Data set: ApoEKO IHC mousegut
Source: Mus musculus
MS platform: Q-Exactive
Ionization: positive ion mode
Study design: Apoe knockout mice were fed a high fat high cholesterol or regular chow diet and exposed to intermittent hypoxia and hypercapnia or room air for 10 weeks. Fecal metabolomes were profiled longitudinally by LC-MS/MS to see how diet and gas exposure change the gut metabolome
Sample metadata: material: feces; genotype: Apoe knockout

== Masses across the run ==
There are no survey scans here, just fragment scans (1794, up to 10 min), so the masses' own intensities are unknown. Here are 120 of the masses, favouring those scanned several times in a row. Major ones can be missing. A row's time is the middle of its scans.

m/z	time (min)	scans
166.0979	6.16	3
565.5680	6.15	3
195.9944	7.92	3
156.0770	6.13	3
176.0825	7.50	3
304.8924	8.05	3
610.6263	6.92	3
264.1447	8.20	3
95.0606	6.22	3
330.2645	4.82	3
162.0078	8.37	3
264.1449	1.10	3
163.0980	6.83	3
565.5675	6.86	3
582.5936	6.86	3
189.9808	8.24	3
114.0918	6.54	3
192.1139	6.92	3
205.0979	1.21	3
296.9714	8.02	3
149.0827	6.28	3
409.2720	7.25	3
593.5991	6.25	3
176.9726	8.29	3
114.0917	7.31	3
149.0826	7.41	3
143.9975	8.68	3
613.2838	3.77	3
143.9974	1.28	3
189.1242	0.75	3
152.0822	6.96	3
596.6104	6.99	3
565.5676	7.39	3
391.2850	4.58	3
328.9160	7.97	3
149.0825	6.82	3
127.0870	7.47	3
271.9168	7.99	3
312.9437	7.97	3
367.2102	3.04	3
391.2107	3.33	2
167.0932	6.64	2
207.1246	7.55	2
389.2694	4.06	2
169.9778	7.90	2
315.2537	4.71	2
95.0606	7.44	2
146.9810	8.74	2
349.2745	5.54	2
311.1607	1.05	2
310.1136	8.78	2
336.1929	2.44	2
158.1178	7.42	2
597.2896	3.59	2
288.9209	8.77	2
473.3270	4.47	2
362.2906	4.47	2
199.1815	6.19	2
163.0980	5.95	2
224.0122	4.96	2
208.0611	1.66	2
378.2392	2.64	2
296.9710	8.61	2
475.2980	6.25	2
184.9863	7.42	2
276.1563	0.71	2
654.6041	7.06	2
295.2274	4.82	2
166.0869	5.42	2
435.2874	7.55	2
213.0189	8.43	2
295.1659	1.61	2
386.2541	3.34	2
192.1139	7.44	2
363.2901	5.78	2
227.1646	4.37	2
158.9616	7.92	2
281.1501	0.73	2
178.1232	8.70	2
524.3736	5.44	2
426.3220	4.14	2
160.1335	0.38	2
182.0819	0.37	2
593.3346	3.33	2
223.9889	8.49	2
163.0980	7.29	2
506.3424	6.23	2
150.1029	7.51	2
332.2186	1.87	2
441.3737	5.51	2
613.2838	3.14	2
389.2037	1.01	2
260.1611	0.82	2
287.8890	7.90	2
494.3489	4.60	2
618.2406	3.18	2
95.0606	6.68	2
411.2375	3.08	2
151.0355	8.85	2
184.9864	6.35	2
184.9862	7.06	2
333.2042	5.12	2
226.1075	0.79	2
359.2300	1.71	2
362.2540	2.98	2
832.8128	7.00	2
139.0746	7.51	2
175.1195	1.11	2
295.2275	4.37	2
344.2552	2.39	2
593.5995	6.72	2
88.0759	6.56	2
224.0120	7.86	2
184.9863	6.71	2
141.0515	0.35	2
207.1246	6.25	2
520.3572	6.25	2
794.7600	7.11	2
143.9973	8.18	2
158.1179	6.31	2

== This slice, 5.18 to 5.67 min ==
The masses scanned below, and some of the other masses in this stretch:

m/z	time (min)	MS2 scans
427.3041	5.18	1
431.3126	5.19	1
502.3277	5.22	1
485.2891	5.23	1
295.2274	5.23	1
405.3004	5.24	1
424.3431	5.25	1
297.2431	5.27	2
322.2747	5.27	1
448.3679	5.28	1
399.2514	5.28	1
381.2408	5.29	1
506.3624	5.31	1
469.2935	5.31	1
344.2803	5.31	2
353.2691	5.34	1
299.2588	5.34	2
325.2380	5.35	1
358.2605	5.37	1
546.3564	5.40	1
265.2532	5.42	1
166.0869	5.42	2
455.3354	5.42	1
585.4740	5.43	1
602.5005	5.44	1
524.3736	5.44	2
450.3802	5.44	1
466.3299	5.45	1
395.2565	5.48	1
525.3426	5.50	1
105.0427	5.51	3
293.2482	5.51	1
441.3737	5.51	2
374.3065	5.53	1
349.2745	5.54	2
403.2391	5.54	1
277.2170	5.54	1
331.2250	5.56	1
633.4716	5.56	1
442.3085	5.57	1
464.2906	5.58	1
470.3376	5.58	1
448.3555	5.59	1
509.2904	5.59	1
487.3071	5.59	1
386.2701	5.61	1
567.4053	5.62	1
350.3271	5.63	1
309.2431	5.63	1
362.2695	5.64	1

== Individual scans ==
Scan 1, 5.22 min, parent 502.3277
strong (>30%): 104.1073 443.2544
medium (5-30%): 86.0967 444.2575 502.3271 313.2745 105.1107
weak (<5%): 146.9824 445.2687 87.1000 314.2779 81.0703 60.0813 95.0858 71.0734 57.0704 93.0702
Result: Neutral losses: C3H9N to 443.2544. Likely formula C24H50NO6P ([M+Na]+, ion C24H50NNaO6P+). Estimated probability 0.99. Class: Glycerophospholipids.

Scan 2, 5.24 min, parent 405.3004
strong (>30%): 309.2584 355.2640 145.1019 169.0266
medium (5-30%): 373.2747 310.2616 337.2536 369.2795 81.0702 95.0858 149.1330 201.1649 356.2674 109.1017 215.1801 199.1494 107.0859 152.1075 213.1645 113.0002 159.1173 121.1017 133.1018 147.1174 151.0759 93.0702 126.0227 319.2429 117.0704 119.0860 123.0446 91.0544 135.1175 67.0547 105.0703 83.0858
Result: Peaks explained: 355.2640 C24H35O2+, 309.2584 C23H33+. C25H40O4, [M+H]+: methyl (3alpha)-3-hydroxy-12-oxocholan-24-oate or an isomer (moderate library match). COC(=O)CCC(C)C1CCC2C3CCC4CC(O)CCC4(C)C3CC(=O)C12C

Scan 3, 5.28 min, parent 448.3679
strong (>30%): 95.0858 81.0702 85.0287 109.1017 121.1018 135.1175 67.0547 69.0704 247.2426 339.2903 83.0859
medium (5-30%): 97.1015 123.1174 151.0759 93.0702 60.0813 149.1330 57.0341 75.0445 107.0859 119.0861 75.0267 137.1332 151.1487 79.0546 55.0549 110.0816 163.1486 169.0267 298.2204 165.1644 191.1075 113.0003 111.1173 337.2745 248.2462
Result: Small ions: 121.1018 C9H13+, 109.1017 C8H13+, 95.0858 C7H11+, 85.0287 C4H5O2+, 81.0702 C6H9+. Possible markers: 85.0287 (the acylcarnitine marker). No formula scored well. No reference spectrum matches.

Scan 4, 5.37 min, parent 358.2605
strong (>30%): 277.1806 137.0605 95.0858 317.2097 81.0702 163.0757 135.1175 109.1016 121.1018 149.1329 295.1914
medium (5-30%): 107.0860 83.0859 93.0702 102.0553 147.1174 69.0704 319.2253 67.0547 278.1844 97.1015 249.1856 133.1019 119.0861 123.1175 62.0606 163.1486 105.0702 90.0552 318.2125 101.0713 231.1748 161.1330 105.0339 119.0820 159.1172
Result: Small ions: 137.0605 C8H9O2+, 135.1175 C10H15+, 109.1016 C8H13+, 95.0858 C7H11+, 81.0702 C6H9+. Candidate ion formulas, none certain: C19H36NO5+, score 0.30. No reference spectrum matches.

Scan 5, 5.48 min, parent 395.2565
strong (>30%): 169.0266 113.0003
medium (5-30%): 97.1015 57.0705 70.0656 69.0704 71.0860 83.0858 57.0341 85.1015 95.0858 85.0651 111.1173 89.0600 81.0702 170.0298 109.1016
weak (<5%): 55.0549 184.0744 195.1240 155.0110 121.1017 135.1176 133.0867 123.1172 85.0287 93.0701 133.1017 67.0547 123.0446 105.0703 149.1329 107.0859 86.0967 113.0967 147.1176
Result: Small ions: 97.1015 C7H13+, 71.0860 C5H11+, 70.0656 C4H8N+, 69.0704 C5H9+, 57.0705 C4H9+. No formula scored well. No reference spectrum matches.

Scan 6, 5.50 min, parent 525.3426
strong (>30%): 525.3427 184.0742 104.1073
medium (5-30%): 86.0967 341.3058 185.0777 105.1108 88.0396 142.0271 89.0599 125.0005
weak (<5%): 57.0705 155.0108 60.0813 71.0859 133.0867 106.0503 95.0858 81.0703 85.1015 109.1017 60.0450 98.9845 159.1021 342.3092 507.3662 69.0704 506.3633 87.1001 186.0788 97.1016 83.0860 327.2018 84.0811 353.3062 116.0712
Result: Small ions: 104.1073 C5H14NO+, 89.0599 C4H9O2+, 88.0396 C3H6NO2+, 86.0967 C5H12N+, 57.0705 C4H9+. Possible markers: 104.1073 (choline). No formula scored well. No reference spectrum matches.

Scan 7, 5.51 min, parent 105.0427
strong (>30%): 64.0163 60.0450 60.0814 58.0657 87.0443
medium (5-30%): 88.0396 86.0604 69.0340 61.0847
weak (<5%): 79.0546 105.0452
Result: Tentative composition C4H6N2Na+. Another ion of the same compound would help confirm this.

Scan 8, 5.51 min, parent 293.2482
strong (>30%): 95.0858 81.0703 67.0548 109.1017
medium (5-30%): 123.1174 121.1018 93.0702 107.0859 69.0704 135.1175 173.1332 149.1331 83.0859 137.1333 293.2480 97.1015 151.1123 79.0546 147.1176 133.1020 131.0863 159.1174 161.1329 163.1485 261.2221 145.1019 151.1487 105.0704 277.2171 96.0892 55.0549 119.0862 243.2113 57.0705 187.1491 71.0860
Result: Peaks explained: 95.0858 C7H11+, 81.0703 C6H9+. A weak lead: FA 18:3 methyl ester, C19H32O2, [M+H]+. Estimated probability 0.50.

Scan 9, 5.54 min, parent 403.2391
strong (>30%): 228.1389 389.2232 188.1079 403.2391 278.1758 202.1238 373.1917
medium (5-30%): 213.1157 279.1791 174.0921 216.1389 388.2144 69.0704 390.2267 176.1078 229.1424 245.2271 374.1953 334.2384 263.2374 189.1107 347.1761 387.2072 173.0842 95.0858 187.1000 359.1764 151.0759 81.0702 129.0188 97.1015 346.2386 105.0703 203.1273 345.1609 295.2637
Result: The ion at 202.1238 would be the monomer if this is a proton-bound dimer. Neutral losses: C4H8 to 347.1761. Candidate ion formulas, none certain: C26H31N2O2+, score 0.62. Assuming C26H31N2O2+: assigned ions: 389.2232 C25H29N2O2+, 228.1389 C15H18NO+. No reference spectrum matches.

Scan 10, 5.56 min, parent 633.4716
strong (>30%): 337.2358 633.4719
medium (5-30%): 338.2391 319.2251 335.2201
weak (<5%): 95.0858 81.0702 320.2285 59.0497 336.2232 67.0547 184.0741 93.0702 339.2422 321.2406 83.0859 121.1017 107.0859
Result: Tentative composition C36H66NaO7+. Estimated probability 0.66.

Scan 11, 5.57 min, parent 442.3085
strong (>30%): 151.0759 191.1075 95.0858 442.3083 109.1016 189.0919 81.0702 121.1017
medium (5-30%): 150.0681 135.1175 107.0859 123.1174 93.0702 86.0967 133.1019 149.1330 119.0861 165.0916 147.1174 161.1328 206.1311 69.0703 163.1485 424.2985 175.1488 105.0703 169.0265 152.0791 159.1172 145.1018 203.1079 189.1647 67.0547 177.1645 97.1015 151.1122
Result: Neutral losses: H2O to 424.2985. Candidate ion formulas, none certain: C24H45NO4P+, score 0.59; C26H40N3O3+, score 0.14. The first would be C24H44NO4P as [M+H]+. Assuming C24H45NO4P+: fragments: 109.1016 C8H13+, 95.0858 C7H11+. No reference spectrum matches.

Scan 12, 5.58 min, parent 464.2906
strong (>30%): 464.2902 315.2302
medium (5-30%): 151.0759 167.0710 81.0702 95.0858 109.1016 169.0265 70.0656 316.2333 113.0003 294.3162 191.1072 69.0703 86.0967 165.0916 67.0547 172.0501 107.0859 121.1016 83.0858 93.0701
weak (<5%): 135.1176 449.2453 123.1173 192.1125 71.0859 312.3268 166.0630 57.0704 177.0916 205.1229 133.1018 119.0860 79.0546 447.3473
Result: Small ions: 167.0710 C9H11O3+, 151.0759 C9H11O2+, 109.1016 C8H13+, 95.0858 C7H11+, 81.0702 C6H9+. No formula scored well. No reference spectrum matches.

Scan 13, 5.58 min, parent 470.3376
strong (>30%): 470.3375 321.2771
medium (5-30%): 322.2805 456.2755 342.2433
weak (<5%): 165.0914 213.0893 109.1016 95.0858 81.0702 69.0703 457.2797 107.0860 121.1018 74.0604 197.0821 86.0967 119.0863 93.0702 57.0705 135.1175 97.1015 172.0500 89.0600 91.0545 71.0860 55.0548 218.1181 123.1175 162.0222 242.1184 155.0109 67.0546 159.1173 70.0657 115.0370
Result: Small ions: 109.1016 C8H13+, 95.0858 C7H11+. No formula scored well. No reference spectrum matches.

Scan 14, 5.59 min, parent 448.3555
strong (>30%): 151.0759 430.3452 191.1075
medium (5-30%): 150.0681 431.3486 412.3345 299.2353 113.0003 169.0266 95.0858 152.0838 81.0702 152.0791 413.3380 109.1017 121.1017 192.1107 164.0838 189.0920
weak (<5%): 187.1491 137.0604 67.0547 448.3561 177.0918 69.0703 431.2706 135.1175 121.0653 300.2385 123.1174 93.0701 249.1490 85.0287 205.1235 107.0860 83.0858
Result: Neutral losses: H2O to 430.3452, 2 H2O to 412.3345. Small ions: 151.0759 C9H11O2+, 121.1017 C9H13+, 109.1017 C8H13+, 95.0858 C7H11+, 81.0702 C6H9+. Candidate ion formulas, none certain: C24H51NO4P+, score 0.47. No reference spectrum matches.

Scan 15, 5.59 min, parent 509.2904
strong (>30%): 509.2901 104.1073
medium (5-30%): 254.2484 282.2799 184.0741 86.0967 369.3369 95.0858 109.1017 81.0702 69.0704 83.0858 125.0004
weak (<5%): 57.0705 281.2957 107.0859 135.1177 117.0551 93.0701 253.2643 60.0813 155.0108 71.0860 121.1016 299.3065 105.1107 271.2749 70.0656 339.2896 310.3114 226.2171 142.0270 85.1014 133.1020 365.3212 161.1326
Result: Small ions: 109.1017 C8H13+, 104.1073 C5H14NO+, 95.0858 C7H11+, 86.0967 C5H12N+, 81.0702 C6H9+. Possible markers: 104.1073 (choline). No formula scored well. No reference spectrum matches.

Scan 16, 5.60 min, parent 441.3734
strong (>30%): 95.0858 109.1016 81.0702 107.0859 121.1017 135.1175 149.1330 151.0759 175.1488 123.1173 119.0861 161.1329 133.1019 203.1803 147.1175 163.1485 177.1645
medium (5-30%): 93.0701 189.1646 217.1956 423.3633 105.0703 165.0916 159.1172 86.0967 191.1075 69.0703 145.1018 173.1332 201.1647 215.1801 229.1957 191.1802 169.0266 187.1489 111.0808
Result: Neutral losses: H2O to 423.3633. Small ions: 121.1017 C9H13+, 109.1016 C8H13+, 107.0859 C8H11+, 95.0858 C7H11+, 81.0702 C6H9+. No formula scored well. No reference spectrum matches.

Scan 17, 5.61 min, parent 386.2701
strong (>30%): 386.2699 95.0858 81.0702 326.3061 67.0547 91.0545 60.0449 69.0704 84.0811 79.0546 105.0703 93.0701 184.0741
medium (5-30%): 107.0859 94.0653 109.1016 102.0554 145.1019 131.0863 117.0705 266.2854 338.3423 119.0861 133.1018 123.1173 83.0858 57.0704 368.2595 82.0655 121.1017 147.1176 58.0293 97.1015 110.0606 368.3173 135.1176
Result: Neutral losses: H2O to 368.2595. Small ions: 95.0858 C7H11+, 91.0545 C7H7+, 81.0702 C6H9+, 67.0547 C5H7+, 60.0449 C2H6NO+. Possible markers: 91.0545 (benzyl or tropylium). No formula scored well. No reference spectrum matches.

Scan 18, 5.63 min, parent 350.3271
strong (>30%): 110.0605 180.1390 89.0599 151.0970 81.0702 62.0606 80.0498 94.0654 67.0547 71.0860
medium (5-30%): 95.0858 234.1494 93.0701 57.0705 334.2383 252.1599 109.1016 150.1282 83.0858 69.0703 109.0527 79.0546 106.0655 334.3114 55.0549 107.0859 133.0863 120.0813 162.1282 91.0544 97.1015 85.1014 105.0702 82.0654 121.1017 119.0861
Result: Tentative composition C19H44NO4+. A better scan would help confirm this. Estimated probability 0.86.

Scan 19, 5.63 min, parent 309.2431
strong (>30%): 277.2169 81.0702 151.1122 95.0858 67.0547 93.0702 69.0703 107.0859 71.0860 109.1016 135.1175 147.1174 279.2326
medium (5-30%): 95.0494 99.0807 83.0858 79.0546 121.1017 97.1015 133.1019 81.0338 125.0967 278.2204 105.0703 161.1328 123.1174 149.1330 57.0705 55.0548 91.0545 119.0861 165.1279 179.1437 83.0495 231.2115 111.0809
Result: Neutral losses: CH2O to 279.2326, CH4O to 277.2169. Fragment formulas: 277.2169 C18H29O2+, 151.1122 C10H15O+, 95.0858 C7H11+, 93.0702 C7H9+, 81.0702 C6H9+, 67.0547 C5H7+. Likely the lipid FA 18:3;O methyl ester (C19H32O3, [M+H]+). Estimated probability 0.74.

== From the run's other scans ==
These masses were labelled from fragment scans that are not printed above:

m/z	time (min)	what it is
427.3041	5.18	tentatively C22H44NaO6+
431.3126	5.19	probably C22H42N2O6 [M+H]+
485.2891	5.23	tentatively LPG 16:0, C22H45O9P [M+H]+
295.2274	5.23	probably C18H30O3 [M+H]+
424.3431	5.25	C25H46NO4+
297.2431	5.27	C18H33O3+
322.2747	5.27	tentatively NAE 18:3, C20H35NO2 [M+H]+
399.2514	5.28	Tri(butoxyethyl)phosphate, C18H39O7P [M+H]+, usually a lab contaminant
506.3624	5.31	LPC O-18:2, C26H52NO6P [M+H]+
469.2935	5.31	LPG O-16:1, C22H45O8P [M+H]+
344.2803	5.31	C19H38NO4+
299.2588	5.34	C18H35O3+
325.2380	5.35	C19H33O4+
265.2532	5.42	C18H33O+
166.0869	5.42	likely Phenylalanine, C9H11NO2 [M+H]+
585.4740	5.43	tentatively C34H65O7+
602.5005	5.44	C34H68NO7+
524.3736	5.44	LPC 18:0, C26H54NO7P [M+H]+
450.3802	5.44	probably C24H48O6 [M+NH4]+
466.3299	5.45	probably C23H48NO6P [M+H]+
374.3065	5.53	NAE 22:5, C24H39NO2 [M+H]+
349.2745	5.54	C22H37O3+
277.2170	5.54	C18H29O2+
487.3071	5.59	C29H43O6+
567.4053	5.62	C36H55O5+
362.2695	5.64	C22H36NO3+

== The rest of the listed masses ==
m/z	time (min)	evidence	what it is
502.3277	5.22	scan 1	probably C24H50NO6P [M+Na]+
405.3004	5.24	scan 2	tentatively methyl (3alpha)-3-hydroxy-12-oxocholan-24-oate or an isomer, C25H40O4 [M+H]+
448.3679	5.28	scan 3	no label
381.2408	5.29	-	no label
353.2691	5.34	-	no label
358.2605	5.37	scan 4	no label
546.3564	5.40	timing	probably [M+Na]+ of the molecule that gives 524.3736 (LPC 18:0)
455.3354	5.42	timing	probably [M+Na]+ of the molecule that gives 450.3802 (C24H48O6)
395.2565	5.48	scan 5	no label
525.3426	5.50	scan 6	no label
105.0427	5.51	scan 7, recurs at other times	tentatively C4H6N2Na+ (perhaps background, or a peak's tail)
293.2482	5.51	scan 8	tentatively FA 18:3 methyl ester, C19H32O2 [M+H]+
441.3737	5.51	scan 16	no label
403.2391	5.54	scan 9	no label
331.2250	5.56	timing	probably [M+Na]+ of the molecule that gives 309.2431 (likely FA 18:3;O methyl ester)
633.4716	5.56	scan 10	tentatively C36H66NaO7+
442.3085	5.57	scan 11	no label
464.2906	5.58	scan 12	no label
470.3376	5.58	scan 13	no label
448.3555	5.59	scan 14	no label
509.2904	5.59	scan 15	no label
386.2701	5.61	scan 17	no label
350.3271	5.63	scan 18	tentatively C19H44NO4+
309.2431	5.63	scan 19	likely FA 18:3;O methyl ester, C19H32O3 [M+H]+

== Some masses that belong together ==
- At 5.44 min, 2 masses probably come from one molecule, LPC 18:0 (C26H54NO7P): 524.3736 [M+H]+ and 546.3564 [M+Na]+.
- At 5.44 min, 2 masses probably come from one molecule, C24H48O6: 450.3802 [M+NH4]+ and 455.3354 [M+Na]+.
- At 5.63 min, 2 masses probably come from one molecule, likely FA 18:3;O methyl ester (C19H32O3): 309.2431 [M+H]+ and 331.2250 [M+Na]+.